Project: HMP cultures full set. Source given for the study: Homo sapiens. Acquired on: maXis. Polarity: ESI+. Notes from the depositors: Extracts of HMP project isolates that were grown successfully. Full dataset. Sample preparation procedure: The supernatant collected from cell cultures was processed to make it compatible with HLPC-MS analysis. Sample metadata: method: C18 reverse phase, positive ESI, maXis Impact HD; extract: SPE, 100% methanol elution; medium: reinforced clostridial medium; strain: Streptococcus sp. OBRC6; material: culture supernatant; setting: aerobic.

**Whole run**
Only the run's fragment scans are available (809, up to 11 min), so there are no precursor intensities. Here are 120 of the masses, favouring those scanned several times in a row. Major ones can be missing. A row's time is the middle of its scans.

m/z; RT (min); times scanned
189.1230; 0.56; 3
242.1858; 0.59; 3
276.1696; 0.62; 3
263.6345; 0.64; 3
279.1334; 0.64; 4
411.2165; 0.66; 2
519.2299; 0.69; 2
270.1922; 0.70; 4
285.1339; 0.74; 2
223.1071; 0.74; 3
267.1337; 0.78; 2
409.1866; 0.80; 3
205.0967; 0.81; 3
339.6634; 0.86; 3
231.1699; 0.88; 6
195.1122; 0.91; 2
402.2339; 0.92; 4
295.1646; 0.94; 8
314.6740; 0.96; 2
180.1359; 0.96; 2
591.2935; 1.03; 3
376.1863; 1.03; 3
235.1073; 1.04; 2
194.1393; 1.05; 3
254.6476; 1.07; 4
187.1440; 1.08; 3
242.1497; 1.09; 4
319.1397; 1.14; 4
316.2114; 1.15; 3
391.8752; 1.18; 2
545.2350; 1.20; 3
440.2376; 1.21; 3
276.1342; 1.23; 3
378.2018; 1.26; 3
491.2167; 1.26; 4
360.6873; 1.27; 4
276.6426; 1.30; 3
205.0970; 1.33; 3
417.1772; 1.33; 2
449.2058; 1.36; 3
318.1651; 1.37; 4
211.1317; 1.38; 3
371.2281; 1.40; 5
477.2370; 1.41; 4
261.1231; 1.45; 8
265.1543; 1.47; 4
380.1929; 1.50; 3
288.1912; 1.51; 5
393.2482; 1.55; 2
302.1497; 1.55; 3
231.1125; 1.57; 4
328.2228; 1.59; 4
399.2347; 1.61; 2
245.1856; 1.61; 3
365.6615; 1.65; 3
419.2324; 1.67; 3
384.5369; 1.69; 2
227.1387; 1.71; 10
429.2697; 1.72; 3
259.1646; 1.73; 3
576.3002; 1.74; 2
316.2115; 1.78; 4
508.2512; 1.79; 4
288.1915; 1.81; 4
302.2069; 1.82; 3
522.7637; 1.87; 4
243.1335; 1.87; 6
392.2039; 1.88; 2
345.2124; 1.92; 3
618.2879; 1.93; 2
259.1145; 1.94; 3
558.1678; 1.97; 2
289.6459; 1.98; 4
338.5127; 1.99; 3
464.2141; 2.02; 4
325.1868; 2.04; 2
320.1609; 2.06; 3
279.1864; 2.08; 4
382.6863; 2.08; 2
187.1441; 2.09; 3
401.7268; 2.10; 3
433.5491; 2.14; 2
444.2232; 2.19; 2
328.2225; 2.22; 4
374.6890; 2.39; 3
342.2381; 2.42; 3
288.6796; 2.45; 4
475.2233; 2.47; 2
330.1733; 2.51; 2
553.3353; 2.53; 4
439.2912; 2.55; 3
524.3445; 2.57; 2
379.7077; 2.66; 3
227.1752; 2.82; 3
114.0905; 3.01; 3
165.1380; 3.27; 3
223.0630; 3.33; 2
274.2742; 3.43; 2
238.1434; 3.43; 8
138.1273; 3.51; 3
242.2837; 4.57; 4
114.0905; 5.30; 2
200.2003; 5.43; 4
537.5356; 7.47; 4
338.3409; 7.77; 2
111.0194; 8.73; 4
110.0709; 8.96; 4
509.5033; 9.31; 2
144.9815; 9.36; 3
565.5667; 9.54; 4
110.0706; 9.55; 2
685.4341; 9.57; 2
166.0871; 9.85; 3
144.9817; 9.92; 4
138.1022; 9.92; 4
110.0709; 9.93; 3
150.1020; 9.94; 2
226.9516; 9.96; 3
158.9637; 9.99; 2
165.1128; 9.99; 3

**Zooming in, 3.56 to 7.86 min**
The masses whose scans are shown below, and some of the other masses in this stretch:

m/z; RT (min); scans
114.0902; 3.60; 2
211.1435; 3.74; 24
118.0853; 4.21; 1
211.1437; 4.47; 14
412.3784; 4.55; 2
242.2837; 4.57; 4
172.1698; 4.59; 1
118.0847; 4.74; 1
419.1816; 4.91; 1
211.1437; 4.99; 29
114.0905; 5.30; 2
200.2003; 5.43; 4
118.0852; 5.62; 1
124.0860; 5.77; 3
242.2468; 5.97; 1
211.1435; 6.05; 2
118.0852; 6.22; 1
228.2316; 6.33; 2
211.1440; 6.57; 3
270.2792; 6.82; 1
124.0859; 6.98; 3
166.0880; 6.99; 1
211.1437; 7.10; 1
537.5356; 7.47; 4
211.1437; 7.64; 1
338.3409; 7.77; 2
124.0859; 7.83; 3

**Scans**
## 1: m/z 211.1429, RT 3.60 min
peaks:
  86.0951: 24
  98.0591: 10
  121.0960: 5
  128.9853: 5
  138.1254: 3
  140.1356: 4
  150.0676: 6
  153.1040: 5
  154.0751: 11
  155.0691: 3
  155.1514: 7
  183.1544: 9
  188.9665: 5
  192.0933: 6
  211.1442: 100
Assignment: Composition C11H19N2O2+; not identified further. A better scan would help confirm this.

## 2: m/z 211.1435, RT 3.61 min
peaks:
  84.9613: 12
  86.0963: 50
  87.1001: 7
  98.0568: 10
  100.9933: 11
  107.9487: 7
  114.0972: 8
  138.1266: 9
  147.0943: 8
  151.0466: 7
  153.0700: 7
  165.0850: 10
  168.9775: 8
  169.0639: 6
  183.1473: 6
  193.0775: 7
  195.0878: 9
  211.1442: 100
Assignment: Ion C11H19N2O2+, likely [M+H]+ of C11H18N2O2; structure open.

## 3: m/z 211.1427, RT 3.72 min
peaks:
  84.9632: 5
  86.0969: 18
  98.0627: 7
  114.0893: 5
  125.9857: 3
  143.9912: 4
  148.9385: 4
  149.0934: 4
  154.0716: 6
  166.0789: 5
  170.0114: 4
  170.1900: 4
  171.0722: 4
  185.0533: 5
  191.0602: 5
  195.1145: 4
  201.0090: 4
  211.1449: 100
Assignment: Fragments with one fitting formula: 86.0969 C5H12N+.

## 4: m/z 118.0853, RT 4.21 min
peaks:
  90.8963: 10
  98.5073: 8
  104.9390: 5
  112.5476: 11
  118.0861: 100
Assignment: Tentative composition C5H12NO2+. A better scan would help confirm this.

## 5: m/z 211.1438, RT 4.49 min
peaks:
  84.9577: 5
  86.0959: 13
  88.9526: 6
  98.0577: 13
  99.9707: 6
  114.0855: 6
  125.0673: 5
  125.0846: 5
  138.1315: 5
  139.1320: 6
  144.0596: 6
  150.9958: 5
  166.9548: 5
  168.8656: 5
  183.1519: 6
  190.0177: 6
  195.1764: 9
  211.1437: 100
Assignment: Tentatively Cyclo(proline-leucine), CC(C)CC1NC(=O)C2CCCN2C1=O or a related isomer (C11H18N2O2, [M+H]+).

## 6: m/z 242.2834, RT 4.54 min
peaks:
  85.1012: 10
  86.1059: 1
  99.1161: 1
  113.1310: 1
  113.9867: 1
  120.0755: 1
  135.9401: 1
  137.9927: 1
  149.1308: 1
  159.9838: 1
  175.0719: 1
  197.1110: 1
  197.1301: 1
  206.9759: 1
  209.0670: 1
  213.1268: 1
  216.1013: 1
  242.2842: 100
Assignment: Composition C16H36N+; not identified further. Class: Organonitrogen compounds.
Peak formulas, by exact mass:
242.2842: C16H36N+ precursor
113.1310: C8H17+
99.1161: C7H15+
85.1012: C6H13+

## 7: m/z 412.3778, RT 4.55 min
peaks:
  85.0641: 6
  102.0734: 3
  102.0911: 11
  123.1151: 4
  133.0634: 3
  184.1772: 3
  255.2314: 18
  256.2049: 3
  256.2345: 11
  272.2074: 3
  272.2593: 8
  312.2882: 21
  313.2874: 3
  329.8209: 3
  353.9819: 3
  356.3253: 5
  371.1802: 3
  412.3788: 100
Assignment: Tentative composition C25H50NO3+.
Peak formulas, by exact mass:
412.3788: C25H50NO3+ precursor
313.2874: C23H37+
312.2882: C19H38NO2+
255.2314: C16H31O2+
133.0634: C9H9O+
123.1151: C9H15+
102.0911: C5H12NO+
85.0641: C5H9O+

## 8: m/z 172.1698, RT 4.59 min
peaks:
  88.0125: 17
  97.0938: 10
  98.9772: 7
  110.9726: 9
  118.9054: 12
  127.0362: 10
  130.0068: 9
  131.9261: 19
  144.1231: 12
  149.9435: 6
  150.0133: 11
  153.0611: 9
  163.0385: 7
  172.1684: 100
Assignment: Tentative composition C10H22NO+.

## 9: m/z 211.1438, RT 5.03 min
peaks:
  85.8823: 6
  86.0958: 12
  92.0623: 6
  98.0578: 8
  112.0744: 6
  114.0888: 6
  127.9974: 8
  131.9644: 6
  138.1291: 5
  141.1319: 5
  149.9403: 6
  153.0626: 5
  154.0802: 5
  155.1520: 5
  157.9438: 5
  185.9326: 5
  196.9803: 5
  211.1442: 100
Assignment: Tentatively Cyclo(proline-leucine), CC(C)CC1NC(=O)C2CCCN2C1=O or a related isomer (C11H18N2O2, [M+H]+).

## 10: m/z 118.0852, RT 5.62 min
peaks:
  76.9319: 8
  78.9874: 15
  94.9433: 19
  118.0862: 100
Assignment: Composition C5H12NO2+; not identified further. A better scan would help confirm this.

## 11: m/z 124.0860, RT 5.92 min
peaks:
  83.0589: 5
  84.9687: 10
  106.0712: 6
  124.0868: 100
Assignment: Tentative composition C6H10N3+. A better scan would help confirm this.

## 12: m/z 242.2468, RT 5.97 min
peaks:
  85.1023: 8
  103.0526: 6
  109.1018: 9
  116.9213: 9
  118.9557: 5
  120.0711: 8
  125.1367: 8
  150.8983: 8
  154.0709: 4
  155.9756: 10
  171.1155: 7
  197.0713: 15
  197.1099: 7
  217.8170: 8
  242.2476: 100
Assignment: Tentative composition C15H32NO+. A better scan would help confirm this.

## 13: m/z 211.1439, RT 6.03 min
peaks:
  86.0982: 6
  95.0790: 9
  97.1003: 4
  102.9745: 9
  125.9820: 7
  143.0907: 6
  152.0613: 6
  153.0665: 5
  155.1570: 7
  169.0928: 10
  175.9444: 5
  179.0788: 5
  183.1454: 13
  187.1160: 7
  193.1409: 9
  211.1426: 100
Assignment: Ion C11H19N2O2+, likely [M+H]+ of C11H18N2O2; structure open.

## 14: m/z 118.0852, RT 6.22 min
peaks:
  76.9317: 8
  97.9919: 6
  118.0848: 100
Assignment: Composition C5H12NO2+; not identified further. A better scan would help confirm this.

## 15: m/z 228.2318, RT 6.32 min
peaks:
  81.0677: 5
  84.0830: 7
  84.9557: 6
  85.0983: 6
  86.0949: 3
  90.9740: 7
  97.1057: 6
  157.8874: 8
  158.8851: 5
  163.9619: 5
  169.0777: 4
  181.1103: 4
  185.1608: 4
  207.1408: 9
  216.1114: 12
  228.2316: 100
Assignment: Composition C14H30NO+; not identified further. A better scan would help confirm this.

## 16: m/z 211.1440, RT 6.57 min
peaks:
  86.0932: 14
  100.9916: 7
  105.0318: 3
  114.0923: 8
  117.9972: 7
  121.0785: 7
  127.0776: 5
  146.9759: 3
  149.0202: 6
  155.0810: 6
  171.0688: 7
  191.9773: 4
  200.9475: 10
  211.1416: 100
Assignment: Ion C11H19N2O2+, likely [M+H]+ of C11H18N2O2; structure open.

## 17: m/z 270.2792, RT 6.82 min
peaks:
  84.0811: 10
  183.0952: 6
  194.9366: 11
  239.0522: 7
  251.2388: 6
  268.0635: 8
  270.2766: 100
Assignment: Tentative composition C17H36NO+.

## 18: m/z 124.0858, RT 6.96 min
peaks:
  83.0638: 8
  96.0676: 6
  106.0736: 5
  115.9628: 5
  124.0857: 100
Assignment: Composition C6H10N3+; not identified further. A better scan would help confirm this.

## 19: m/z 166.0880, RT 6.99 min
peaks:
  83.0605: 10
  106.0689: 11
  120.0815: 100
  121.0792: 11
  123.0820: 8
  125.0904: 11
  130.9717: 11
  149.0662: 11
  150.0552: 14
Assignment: Unassigned.

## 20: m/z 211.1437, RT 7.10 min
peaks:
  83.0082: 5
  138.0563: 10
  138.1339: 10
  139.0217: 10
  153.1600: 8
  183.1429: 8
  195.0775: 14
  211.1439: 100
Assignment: Ion C11H19N2O2+, likely [M+H]+ of C11H18N2O2; structure open.

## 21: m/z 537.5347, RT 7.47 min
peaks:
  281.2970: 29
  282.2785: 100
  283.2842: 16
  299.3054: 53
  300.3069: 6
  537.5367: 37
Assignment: Tentatively N-[2-(hexadecanoylamino)ethyl]hexadecanamide, CCCCCCCCCCCCCCCC(=O)NCCNC(=O)CCCCCCCCCCCCCCC or a related isomer (C34H68N2O2, [M+H]+). Class: Fatty Acyls.
Peak formulas, by exact mass:
537.5367: C34H69N2O2+ precursor
299.3054: C18H39N2O+
282.2785: C18H36NO+

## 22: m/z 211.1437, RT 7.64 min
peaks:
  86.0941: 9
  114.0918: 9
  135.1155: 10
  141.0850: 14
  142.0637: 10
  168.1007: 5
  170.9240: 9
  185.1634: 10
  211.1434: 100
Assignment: Tentative composition C11H19N2O2+.

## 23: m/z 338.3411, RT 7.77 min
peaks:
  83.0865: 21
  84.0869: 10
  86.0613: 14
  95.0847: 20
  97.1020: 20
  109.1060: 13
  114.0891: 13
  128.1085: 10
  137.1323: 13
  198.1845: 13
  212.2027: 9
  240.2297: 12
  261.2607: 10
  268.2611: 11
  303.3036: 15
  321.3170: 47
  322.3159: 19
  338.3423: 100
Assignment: Composition C22H44NO+; not identified further.

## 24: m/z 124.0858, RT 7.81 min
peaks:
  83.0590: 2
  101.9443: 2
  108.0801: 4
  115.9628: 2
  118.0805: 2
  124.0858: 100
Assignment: Composition C6H10N3+; not identified further. A better scan would help confirm this.

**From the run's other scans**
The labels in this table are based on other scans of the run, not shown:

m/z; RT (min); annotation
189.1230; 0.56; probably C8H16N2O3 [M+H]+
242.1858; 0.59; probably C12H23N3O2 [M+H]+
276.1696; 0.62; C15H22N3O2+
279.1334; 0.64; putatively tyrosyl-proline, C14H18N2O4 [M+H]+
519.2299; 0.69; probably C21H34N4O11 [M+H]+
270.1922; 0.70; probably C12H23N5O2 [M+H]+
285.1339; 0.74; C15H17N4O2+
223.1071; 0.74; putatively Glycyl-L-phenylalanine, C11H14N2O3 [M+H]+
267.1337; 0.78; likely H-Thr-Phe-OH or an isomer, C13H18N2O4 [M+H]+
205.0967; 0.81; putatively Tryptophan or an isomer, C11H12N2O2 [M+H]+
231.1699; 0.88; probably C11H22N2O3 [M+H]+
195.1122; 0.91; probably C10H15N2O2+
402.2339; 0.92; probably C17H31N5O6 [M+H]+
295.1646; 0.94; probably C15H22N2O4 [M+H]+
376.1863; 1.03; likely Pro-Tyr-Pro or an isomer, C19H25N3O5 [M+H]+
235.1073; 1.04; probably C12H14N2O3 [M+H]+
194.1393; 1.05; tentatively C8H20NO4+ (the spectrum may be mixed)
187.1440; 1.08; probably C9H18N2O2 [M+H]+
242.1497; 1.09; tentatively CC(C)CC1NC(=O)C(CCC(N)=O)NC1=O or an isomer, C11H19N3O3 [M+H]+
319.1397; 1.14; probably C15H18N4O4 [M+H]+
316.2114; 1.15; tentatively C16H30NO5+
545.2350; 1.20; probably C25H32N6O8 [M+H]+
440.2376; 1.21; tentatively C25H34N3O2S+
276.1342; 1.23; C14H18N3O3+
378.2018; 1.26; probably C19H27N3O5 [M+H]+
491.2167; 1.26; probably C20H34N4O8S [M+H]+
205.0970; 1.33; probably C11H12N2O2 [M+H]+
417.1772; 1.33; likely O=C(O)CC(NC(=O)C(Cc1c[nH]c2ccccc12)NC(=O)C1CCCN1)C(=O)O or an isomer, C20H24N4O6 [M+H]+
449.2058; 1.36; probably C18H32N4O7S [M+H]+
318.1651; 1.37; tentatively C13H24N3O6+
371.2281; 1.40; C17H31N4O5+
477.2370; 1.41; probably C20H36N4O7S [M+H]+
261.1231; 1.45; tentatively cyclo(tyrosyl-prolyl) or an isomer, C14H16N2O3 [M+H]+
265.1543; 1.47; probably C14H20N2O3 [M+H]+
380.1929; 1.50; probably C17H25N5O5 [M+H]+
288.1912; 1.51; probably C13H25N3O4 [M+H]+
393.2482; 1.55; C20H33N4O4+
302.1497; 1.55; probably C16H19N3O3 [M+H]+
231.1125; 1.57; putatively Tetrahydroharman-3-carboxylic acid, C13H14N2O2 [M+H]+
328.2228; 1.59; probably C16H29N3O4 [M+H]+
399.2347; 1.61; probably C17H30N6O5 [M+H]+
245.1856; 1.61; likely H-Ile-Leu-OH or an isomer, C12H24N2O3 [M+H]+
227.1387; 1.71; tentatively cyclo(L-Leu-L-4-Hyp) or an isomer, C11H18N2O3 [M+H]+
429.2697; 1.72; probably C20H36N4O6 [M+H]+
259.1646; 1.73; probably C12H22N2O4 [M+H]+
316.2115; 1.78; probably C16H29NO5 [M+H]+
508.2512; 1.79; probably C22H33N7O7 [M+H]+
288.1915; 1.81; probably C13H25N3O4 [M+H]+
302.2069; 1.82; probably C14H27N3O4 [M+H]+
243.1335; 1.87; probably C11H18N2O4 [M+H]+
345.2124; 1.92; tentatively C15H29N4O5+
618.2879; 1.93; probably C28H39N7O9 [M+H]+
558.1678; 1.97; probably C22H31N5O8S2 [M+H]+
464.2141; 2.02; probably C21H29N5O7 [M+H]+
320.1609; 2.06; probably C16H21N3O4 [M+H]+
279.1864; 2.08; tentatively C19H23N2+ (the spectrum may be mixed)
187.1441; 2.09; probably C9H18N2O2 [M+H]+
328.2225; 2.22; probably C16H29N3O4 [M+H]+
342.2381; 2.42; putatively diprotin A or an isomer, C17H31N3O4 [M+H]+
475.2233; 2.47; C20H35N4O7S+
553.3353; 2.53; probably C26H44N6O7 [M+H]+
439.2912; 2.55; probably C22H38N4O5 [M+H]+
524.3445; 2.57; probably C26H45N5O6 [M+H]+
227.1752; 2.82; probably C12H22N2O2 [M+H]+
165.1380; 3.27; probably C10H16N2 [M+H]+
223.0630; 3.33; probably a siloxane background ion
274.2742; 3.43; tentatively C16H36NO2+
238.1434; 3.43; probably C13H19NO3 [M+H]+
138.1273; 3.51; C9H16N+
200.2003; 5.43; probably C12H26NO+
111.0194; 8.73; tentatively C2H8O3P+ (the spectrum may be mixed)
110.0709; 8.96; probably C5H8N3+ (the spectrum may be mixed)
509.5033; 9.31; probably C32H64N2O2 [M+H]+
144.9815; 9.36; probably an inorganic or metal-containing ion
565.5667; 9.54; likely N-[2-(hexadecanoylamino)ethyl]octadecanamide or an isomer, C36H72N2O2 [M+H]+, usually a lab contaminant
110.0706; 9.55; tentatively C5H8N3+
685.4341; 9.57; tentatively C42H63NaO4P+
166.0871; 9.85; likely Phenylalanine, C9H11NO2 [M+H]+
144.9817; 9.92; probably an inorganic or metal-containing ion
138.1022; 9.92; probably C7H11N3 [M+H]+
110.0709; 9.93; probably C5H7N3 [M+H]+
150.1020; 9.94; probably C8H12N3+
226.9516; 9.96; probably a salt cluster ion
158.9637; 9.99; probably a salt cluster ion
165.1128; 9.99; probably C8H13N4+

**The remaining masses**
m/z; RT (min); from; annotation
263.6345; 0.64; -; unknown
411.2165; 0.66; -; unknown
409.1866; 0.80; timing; probably [2M+H]+ of the molecule that gives 205.0967 (putatively Tryptophan or an isomer)
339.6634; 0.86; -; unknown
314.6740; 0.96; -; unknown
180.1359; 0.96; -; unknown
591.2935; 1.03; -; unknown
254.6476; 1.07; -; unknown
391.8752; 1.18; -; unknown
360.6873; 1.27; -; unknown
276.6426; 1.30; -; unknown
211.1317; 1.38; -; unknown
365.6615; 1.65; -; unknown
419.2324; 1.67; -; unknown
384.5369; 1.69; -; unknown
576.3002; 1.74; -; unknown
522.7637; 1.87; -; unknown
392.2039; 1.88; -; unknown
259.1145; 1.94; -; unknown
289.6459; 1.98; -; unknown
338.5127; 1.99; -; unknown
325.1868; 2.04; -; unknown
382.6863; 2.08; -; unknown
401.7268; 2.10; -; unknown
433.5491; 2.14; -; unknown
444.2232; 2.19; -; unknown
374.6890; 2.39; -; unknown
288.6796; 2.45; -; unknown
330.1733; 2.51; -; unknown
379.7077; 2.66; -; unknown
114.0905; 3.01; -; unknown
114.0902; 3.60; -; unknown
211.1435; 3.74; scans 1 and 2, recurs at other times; probably C11H18N2O2 [M+H]+ (perhaps background, or a peak's tail)
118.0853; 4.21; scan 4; tentatively C5H12NO2+
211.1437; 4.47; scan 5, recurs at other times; tentatively Cyclo(proline-leucine) or an isomer, C11H18N2O2 [M+H]+ (perhaps background, or a peak's tail)
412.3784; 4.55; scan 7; tentatively C25H50NO3+
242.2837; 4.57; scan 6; C16H36N+
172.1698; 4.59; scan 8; tentatively C10H22NO+
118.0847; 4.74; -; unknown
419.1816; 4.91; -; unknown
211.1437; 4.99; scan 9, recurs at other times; tentatively Cyclo(proline-leucine) or an isomer, C11H18N2O2 [M+H]+ (perhaps background, or a peak's tail)
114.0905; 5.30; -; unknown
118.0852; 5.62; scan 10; probably C5H12NO2+
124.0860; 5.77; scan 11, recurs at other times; tentatively C6H10N3+ (perhaps background, or a peak's tail)
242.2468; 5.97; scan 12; tentatively C15H32NO+
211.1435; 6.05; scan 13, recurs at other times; probably C11H18N2O2 [M+H]+ (perhaps background, or a peak's tail)
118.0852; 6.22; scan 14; probably C5H12NO2+
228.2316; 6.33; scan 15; probably C14H30NO+
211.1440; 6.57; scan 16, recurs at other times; probably C11H18N2O2 [M+H]+ (perhaps background, or a peak's tail)
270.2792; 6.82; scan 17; tentatively C17H36NO+
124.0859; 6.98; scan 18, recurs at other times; probably C6H10N3+ (perhaps background, or a peak's tail)
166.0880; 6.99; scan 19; unknown
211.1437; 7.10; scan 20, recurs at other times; probably C11H18N2O2 [M+H]+ (perhaps background, or a peak's tail)
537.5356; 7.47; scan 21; tentatively N-[2-(hexadecanoylamino)ethyl]hexadecanamide or an isomer, C34H68N2O2 [M+H]+, usually a lab contaminant
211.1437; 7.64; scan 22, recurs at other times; tentatively C11H19N2O2+ (perhaps background, or a peak's tail)
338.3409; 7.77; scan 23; probably C22H44NO+
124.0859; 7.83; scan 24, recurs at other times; probably C6H10N3+ (perhaps background, or a peak's tail)

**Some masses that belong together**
- At 0.81 min, 2 masses probably come from one molecule, putatively Tryptophan or an isomer (C11H12N2O2): 205.0967 [M+H]+ and 409.1866 [2M+H]+.